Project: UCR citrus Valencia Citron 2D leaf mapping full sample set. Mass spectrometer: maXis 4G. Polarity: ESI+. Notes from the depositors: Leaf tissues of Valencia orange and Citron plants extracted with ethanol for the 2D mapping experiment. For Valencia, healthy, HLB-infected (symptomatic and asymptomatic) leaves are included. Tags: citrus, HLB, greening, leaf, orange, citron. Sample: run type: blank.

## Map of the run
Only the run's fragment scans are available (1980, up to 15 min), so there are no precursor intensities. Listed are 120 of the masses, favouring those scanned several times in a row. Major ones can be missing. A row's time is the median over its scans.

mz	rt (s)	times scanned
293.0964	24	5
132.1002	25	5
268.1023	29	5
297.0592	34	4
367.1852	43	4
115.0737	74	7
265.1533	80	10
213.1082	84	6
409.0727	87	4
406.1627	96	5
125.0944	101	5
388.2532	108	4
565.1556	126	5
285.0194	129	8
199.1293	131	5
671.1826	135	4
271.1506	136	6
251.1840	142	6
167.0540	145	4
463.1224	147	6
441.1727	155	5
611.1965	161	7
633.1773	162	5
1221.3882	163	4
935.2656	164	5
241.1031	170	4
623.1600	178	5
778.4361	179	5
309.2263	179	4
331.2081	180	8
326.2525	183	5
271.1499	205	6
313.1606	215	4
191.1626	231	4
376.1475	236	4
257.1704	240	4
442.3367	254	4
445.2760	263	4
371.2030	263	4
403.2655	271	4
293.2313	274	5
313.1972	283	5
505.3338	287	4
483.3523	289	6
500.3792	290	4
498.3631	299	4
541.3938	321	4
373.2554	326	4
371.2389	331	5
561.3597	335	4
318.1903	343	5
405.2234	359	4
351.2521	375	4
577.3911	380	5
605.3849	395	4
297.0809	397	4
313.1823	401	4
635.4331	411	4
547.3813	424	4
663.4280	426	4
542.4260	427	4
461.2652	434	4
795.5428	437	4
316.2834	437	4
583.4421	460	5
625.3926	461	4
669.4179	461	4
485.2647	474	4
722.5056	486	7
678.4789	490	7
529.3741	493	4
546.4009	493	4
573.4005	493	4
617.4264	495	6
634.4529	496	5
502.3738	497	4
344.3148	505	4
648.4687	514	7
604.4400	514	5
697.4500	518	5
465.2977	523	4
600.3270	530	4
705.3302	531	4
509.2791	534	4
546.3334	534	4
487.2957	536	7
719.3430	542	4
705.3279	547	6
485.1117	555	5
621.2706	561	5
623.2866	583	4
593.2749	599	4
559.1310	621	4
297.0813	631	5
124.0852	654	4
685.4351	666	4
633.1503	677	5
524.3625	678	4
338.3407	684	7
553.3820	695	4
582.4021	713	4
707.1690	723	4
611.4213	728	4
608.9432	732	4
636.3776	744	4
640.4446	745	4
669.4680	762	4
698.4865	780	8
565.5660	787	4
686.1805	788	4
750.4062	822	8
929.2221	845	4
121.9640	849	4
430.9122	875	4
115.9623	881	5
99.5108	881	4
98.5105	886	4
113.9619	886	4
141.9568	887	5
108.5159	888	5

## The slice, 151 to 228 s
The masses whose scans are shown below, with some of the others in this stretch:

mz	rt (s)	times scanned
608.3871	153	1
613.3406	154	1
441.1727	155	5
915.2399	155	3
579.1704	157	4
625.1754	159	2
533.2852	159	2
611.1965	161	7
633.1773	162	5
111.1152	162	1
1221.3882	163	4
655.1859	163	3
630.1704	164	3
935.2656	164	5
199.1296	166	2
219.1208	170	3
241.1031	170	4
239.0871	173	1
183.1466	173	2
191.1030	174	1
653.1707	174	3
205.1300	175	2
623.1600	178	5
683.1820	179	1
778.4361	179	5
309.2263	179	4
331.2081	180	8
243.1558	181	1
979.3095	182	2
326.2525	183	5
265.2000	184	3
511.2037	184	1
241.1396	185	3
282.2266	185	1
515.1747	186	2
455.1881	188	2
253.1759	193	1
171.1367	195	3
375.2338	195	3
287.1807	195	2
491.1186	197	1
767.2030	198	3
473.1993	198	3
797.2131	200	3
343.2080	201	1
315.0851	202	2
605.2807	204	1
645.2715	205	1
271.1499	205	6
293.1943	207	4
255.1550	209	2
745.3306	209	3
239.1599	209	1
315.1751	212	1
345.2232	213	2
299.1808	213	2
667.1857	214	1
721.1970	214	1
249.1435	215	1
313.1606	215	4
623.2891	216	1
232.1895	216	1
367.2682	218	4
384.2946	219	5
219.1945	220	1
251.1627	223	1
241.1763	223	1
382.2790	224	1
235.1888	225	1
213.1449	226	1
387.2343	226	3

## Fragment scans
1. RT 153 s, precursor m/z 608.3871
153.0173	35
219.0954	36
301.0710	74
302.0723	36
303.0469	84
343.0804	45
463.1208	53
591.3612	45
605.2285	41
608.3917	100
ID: Losses from the precursor: NH3 to 591.3612. No formula scored well. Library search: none.

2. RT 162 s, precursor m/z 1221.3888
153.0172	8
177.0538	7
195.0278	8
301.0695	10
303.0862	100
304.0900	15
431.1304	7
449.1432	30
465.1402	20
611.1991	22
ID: Fragments: 449.1432 C22H25O10+, 303.0862 C16H15O6+. Ion formula C56H69O30+; adduct and structure open. Estimated probability 1.00. Class: Flavonoids.

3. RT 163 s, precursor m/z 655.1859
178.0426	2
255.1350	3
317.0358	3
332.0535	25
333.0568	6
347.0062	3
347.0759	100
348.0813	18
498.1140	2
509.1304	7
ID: Ion formula C29H35O17+; adduct and structure open. Estimated probability 1.00. Class: Flavonoids.

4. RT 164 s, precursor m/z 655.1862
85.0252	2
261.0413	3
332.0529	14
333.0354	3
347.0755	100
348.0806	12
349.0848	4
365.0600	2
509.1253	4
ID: Assigned product ions: 509.1253 C23H25O13+, 347.0755 C17H15O8+. Ion formula C29H35O17+; adduct and structure open. Estimated probability 1.00. Class: Flavonoids.

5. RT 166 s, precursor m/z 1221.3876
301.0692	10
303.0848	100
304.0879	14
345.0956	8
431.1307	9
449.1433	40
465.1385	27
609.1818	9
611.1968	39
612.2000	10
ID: Assigned ions: 465.1385 C22H25O11+, 449.1433 C22H25O10+, 303.0848 C16H15O6+, 301.0692 C16H13O6+. Ion formula C56H69O30+; adduct and structure open. Estimated probability 1.00. Class: Flavonoids.

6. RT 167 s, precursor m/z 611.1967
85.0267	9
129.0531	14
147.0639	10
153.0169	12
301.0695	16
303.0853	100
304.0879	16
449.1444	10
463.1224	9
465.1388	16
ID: Fragments: 465.1388 C22H25O11+, 449.1444 C22H25O10+, 303.0853 C16H15O6+, 153.0169 C7H5O4+, 147.0639 C6H11O4+, 129.0531 C6H9O3+. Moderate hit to Hesperidin, COc1ccc(C2CC(=O)c3c(O)cc(OC4OC(COC5OC(C)C(O)C(O)C5O)C(O)C(O)C4O)cc3O2)cc1O; C28H34O15 as [M+H]+. The formula is firmer than the structure. Ambiguous: Neohesperidin (COc1ccc(C2CC(=O)c3c(O)cc(OC4OC(CO)C(O)C(O)C4OC4OC(C)C(O)C(O)C4O)cc3O2)cc1O) fits too. Belongs to Phenylpropanoids and polyketides / Flavonoids.

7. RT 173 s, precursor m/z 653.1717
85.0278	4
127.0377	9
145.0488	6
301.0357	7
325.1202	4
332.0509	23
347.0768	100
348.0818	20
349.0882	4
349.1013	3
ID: Peaks explained: 347.0768 C17H15O8+, 301.0357 C15H9O7+, 127.0377 C6H7O3+. Ion formula C29H33O17+; adduct and structure open. Estimated probability 1.00.

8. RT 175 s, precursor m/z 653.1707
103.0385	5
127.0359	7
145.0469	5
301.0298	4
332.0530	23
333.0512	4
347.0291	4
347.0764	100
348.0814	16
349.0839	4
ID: Fragments: 347.0764 C17H15O8+, 103.0385 C4H7O3+. Ion formula C29H33O17+; adduct and structure open. Estimated probability 1.00.

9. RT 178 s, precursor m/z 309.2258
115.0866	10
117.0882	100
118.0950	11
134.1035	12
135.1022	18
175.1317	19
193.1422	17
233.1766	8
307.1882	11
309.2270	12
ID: Ion formula C15H33O6+; adduct and structure open. This scan alone may not settle the call. Some main peaks are unassigned, so the spectrum may be mixed.

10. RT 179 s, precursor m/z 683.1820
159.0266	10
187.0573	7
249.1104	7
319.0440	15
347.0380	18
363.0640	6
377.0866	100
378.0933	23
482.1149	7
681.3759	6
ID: Peaks explained: 377.0866 C18H17O9+, 347.0380 C16H11O9+. Ion formula C30H35O18+; adduct and structure open. Estimated probability 0.97.

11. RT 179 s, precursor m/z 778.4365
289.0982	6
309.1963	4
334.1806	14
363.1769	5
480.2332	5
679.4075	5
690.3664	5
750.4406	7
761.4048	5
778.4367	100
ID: Losses from the precursor: NH3 to 761.4048, CO to 750.4406. No formula scored well. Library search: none.

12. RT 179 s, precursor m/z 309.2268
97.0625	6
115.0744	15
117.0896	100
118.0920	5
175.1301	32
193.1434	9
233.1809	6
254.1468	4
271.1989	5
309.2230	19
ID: C15H33O6+; most likely C15H32O6 as [M+H]+. No structure assigned. This scan alone may not settle the call. Estimated probability 0.73.
Candidates for C15H32O6 [M+H]+, with the chance of each:
- PPG (5), CC(O)COC(C)COC(C)COC(C)COC(C)CO 0.16
- CC(O)COC(C)COCC(C)OCC(C)OCC(C)O 0.04
- other 0.80

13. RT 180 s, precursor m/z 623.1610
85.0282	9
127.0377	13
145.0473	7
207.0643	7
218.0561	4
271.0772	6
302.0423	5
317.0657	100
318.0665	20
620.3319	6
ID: Fragments: 317.0657 C16H13O7+, 127.0377 C6H7O3+. [M+H]+ of C28H30O16; a weak lead is COc1cc(-c2oc3cc(O)cc(O)c3c(=O)c2OC2OC(COC(=O)CC(C)(O)CC(=O)O)C(O)C(O)C2O)ccc1O or something close to it. Estimated probability 0.52.

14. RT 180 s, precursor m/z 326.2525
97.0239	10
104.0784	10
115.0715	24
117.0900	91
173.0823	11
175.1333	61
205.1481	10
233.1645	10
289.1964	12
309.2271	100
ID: Comes out with scan 12, and the two masses fit one molecule, C15H32O6, as [M+H]+ there and [M+NH4]+ here. Losses from the precursor: NH3 to 309.2271. [M+NH4]+ of C15H32O6; a weak lead is PPG (5), CC(O)COC(C)COC(C)COC(C)COC(C)CO or something close to it. Estimated probability 0.53. Class: Organooxygen compounds. This scan alone may not settle the call.
Candidates for C15H32O6 [M+NH4]+, with the chance of each:
- PPG (5), CC(O)COC(C)COC(C)COC(C)COC(C)CO 0.30
- OCCCOCCCOCCCOCCCOCCCO 0.20
- CC(O)COCC(C)OCC(C)OCC(C)OCC(C)O (in silico) 0.05
- CC(O)COC(C)COCC(C)OCC(C)OCC(C)O 0.04
- CC(O)COCC(C)OC(C)COCC(C)OC(C)CO 0.03
- other 0.38

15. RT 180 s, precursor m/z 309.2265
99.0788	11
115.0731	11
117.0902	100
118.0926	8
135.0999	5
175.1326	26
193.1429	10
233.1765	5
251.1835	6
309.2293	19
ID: Elutes with scan 14, and together they fit one molecule, C15H32O6, as [M+NH4]+ there and [M+H]+ here. The ion is then C15H33O6+.
Candidates for C15H32O6 [M+H]+, with the chance of each:
- PPG (5), CC(O)COC(C)COC(C)COC(C)COC(C)CO 0.19
- OCCCOCCCOCCCOCCCOCCCO 0.10
- CC(O)COCC(C)OC(C)COCC(C)OC(C)CO 0.08
- CC(O)COC(C)COCC(C)OCC(C)OCC(C)O 0.05
- CC(O)COCC(C)OCC(C)OCC(C)OCC(C)O (in silico) 0.03
- other 0.55

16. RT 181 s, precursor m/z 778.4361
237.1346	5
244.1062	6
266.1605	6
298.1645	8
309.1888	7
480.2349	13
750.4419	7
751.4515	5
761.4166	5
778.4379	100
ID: Losses from the precursor: CO to 750.4419. No formula scored well. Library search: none.

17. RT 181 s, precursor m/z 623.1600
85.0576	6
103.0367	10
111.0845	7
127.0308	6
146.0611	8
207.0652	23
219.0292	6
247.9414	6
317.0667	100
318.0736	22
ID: Assigned product ions: 317.0667 C16H13O7+, 219.0292 C11H7O5+, 207.0652 C11H11O4+. Ion formula C28H31O16+; adduct and structure open. Estimated probability 0.93.

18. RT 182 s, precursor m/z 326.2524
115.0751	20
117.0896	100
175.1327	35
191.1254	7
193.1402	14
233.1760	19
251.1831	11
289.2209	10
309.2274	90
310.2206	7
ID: Comes out with scan 12, and the two masses fit one molecule, C15H32O6, as [M+H]+ there and [M+NH4]+ here. So this ion is probably C15H36NO6+.

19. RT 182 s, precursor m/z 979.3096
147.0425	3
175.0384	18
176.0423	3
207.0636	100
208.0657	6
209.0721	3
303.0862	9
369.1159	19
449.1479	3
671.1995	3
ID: Fragments: 369.1159 C17H21O9+, 207.0636 C11H11O4+, 175.0384 C10H7O3+. Ion formula C45H55O24+; adduct and structure open. Estimated probability 0.99.

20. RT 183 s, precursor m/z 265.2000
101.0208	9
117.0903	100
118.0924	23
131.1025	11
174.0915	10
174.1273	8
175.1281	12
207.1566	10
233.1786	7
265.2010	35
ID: C13H29O5+; most likely C13H28O5 as [M+H]+. No structure assigned. This scan alone may not settle the call. Estimated probability 0.92.
Candidates for C13H28O5 [M+H]+, with the chance of each:
- 3-[3-[3-(3-methoxypropoxy)propoxy]propoxy]propan-1-ol, COCCCOCCCOCCCOCCCO 0.09
- 2-[2-[2-(2-methoxypropoxy)propoxy]propoxy]propan-1-ol, COC(C)COC(C)COC(C)COC(C)CO 0.08
- COCC(C)OCC(C)OCC(C)OCC(C)O 0.05
- other 0.78

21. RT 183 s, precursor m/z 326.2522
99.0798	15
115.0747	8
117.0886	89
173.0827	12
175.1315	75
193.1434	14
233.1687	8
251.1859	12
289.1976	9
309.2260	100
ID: Comes out with scan 12, and together they fit one molecule, C15H32O6, as [M+H]+ there and [M+NH4]+ here. That would make the ion C15H36NO6+.
Candidates for C15H32O6 [M+NH4]+, with the chance of each:
- OCCCOCCCOCCCOCCCOCCCO 0.31
- PPG (5), CC(O)COC(C)COC(C)COC(C)COC(C)CO 0.12
- CC(O)COCC(C)OC(C)COCC(C)OC(C)CO 0.04
- other 0.53

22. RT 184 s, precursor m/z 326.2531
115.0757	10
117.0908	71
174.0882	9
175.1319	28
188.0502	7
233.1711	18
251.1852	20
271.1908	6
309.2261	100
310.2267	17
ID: Elutes with scan 12, and the two masses fit one molecule, C15H32O6, as [M+H]+ there and [M+NH4]+ here. The ion is then C15H36NO6+.
Candidates for C15H32O6 [M+NH4]+, with the chance of each:
- OCCCOCCCOCCCOCCCOCCCO 0.35
- PPG (5), CC(O)COC(C)COC(C)COC(C)COC(C)CO 0.14
- CC(O)COCC(C)OC(C)COCC(C)OC(C)CO 0.05
- other 0.46

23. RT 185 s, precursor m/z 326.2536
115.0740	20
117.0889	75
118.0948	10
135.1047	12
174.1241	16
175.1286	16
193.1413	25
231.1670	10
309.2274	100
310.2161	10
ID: Elutes with scan 12, and together they fit one molecule, C15H32O6, as [M+H]+ there and [M+NH4]+ here. So this ion is probably C15H36NO6+.
Candidates for C15H32O6 [M+NH4]+, with the chance of each:
- OCCCOCCCOCCCOCCCOCCCO 0.31
- PPG (5), CC(O)COC(C)COC(C)COC(C)COC(C)CO 0.12
- CC(O)COCC(C)OC(C)COCC(C)OC(C)CO 0.04
- other 0.53

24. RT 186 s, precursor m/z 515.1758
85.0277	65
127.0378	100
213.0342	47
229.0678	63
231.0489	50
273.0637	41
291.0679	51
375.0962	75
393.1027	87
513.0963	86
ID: Fragments: 393.1027 C15H21O12+, 127.0378 C6H7O3+. C23H31O13+; most likely C23H30O13 as [M+H]+. No structure assigned. Estimated probability 0.75.

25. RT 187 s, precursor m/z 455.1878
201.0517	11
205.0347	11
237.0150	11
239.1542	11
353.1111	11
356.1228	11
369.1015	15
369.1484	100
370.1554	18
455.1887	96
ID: Formula candidates: C17H31N2O12+ 0.53. The first would be C17H30N2O12 as [M+H]+. Assuming C17H31N2O12+: assigned product ions: 369.1484 C13H25N2O10+, 369.1015 C13H21O12+, 239.1542 C16H19N2+, 237.0150 C9H5N2O6+, 205.0347 C7H9O7+, 201.0517 C7H9N2O5+. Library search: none.

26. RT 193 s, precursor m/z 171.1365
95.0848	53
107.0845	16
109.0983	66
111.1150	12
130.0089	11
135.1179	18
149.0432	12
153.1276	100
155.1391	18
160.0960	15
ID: Losses from the precursor: C2H4O2 to 111.1150. C10H19O2+; most likely C10H18O2 as [M+H]+. No structure assigned. This scan alone may not settle the call. Estimated probability 0.93.

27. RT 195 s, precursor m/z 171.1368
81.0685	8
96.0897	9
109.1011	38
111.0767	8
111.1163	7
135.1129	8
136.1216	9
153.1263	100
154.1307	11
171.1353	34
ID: Losses from the precursor: H2O to 153.1263. [M+H]+ of C10H18O2; a weak lead is delta-Decalactone, CCCCCC1CCCC(=O)O1 or something close to it. This scan alone may not settle the call. Estimated probability 0.50.
Candidates for C10H18O2 [M+H]+, with the chance of each:
- delta-Decalactone, CCCCCC1CCCC(=O)O1 0.35
- gamma-Decalactone, CCCCCCC1CCC(=O)O1 0.05
- other 0.60

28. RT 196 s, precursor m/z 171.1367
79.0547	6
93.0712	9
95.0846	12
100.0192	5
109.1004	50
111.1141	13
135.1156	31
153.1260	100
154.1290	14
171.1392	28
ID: Assigned ions: 153.1260 C10H17O+, 135.1156 C10H15+, 109.1004 C8H13+. C10H19O2+; most likely C10H18O2 as [M+H]+. No structure assigned. Estimated probability 0.93.

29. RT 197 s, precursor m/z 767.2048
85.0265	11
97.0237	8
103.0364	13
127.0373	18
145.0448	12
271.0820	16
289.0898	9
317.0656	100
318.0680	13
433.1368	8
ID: Assigned product ions: 317.0656 C16H13O7+, 127.0373 C6H7O3+. C34H39O20+; most likely C34H38O20 as [M+H]+. No structure assigned. Estimated probability 0.84.
Candidates for C34H38O20 [M+H]+, with the chance of each:
- COc1cc(-c2oc3cc(O)cc(O)c3c(=O)c2OC2OC(COC(=O)CC(C)(O)CC(=O)O)C(O)C(O)C2OC2OC(C)C(=O)C(O)C2O)ccc1O (in silico) 0.11
- other 0.89

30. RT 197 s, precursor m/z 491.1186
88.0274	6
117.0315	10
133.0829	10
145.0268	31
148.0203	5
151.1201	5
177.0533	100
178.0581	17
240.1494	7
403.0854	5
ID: Fragments: 177.0533 C10H9O3+, 145.0268 C9H5O2+. Ion formula C23H23O12+; adduct and structure open. Estimated probability 0.96.

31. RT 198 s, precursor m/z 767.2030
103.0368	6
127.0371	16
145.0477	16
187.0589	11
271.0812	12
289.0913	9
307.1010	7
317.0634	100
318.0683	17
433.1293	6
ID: C34H39O20+; most likely C34H38O20 as [M+H]+. No structure assigned. Estimated probability 0.86.
Candidates for C34H38O20 [M+H]+, with the chance of each:
- COc1cc(-c2oc3cc(O)cc(O)c3c(=O)c2OC2OC(COC(=O)CC(C)(O)CC(=O)O)C(O)C(O)C2OC2OC(C)C(=O)C(O)C2O)ccc1O (in silico) 0.11
- other 0.89

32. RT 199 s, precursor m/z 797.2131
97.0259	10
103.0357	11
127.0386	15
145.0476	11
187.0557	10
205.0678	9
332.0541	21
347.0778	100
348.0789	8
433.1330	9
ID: Fragments: 433.1330 C18H25O12+, 347.0778 C17H15O8+, 127.0386 C6H7O3+. C35H41O21+; most likely C35H40O21 as [M+H]+. No structure assigned. Estimated probability 0.85.

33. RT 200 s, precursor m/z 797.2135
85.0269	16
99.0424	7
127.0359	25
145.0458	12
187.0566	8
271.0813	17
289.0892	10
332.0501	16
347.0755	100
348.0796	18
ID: Assigned product ions: 347.0755 C17H15O8+, 271.0813 C12H15O7+, 85.0269 C4H5O2+. C35H41O21+; most likely C35H40O21 as [M+H]+. No structure assigned. Estimated probability 0.86.

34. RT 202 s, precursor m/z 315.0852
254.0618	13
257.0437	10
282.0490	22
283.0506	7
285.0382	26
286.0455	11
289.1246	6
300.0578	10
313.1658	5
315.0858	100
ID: Fragments: 285.0382 C15H9O6+, 257.0437 C14H9O5+. C17H15O6+; most likely C17H14O6 as [M+H]+. No structure assigned.

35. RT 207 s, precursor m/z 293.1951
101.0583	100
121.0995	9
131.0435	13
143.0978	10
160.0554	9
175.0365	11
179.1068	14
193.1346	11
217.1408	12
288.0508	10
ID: Formula candidates: C14H29O6+ 0.11. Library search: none.

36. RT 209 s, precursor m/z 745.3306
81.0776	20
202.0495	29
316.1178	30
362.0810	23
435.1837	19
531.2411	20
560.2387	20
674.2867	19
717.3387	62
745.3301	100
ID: No formula scored well. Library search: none.

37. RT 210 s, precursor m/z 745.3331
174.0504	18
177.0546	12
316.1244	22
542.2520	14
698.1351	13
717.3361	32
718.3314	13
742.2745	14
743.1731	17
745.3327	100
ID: Losses from the precursor: CO to 717.3361, C8H13NO5 to 542.2520. No formula scored well. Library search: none.

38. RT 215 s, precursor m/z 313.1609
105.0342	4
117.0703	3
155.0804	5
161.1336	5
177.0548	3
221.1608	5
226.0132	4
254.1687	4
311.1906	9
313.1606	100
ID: Fragments with one fitting formula: 117.0703 C9H9+. No formula scored well. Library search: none.

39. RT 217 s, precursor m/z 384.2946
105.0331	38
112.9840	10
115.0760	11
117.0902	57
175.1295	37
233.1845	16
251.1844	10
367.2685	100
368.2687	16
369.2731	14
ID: Losses from the precursor: NH3 to 367.2685. Fragment formulas: 367.2685 C18H39O7+, 117.0902 C6H13O2+, 105.0331 C7H5O+. Ion formula probably C18H42NO7+. Estimated probability 0.58.
Candidates for C18H38O7 [M+NH4]+, with the chance of each:
- OCCCOCCCOCCCOCCCOCCCOCCCO 0.38
- other 0.62

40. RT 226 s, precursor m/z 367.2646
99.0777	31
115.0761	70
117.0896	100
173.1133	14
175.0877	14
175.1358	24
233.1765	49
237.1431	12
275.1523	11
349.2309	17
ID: Fragments with one fitting formula: 115.0761 C6H11O2+. No formula scored well. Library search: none.

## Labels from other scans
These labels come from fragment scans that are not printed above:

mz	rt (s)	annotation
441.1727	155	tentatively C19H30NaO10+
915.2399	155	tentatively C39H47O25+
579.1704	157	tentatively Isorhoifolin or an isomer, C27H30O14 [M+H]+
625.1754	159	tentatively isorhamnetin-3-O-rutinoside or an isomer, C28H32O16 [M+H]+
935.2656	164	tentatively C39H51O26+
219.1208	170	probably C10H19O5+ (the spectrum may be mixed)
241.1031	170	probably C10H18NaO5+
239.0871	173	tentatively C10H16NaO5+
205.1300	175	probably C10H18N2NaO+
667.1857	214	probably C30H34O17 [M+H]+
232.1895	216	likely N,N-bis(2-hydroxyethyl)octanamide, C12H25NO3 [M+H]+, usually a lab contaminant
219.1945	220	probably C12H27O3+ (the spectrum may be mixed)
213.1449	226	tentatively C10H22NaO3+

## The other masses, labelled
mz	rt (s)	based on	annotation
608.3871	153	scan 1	no label
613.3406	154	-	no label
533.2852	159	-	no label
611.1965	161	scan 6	tentatively Hesperidin or an isomer, C28H34O15 [M+H]+
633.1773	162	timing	probably [M+Na]+ of the molecule that gives 611.1965 (tentatively Hesperidin or an isomer)
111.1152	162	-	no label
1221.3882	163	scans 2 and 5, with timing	probably [2M+H]+ of the molecule that gives 611.1965 (tentatively Hesperidin or an isomer)
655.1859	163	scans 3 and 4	C29H35O17+
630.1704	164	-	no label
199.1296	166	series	probably an ethoxylated polymer, one of a series 44.026 Da apart in neutral mass
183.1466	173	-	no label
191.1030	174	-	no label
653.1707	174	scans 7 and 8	C29H33O17+
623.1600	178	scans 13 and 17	tentatively COc1cc(-c2oc3cc(O)cc(O)c3c(=O)c2OC2OC(COC(=O)CC(C)(O)CC(=O)O)C(O)C(O)C2O)ccc1O or an isomer, C28H30O16 [M+H]+
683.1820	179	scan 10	C30H35O18+
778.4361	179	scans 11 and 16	no label
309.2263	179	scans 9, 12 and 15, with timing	probably [M+H]+ of the molecule that gives 326.2525 (tentatively PPG (5) or an isomer), usually a lab contaminant
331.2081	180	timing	probably [M+Na]+ of the molecule that gives 326.2525 (tentatively PPG (5) or an isomer), usually a lab contaminant
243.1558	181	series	probably an ethoxylated polymer, one of a series 44.026 Da apart in neutral mass
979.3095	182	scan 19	C45H55O24+
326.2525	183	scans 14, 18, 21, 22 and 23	tentatively PPG (5) or an isomer, C15H32O6 [M+NH4]+, usually a lab contaminant
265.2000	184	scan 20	probably C13H28O5 [M+H]+
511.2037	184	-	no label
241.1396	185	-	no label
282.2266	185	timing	probably [M+NH4]+ of the molecule that gives 265.2000 (C13H28O5)
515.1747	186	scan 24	probably C23H30O13 [M+H]+
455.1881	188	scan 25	no label
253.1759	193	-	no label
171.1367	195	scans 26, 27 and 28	tentatively delta-Decalactone or an isomer, C10H18O2 [M+H]+
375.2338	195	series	probably an ethoxylated polymer, one of a series 44.026 Da apart in neutral mass
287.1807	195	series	probably an ethoxylated polymer, one of a series 44.026 Da apart in neutral mass
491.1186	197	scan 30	C23H23O12+
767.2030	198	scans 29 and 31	probably C34H38O20 [M+H]+
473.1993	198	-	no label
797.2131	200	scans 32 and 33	probably C35H40O21 [M+H]+
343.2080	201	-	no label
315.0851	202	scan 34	probably C17H14O6 [M+H]+
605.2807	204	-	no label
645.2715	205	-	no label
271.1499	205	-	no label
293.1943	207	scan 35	no label
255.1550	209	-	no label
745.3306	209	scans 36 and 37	no label
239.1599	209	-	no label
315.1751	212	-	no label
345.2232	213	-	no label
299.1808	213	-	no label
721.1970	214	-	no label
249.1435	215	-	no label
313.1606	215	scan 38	no label
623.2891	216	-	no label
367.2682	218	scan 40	no label
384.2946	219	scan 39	tentatively C18H42NO7+
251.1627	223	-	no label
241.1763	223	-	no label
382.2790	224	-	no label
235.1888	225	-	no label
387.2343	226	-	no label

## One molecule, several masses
- At 161 s, 3 masses probably come from one molecule, tentatively Hesperidin or an isomer (C28H34O15): 611.1965 [M+H]+, 633.1773 [M+Na]+ and 1221.3882 [2M+H]+.
- At 183 s, 3 masses probably come from one molecule, tentatively PPG (5) or an isomer (C15H32O6), usually a lab contaminant: 326.2525 [M+NH4]+, 309.2263 [M+H]+ and 331.2081 [M+Na]+.
- At 184 s, 2 masses probably come from one molecule, C13H28O5: 265.2000 [M+H]+ and 282.2266 [M+NH4]+.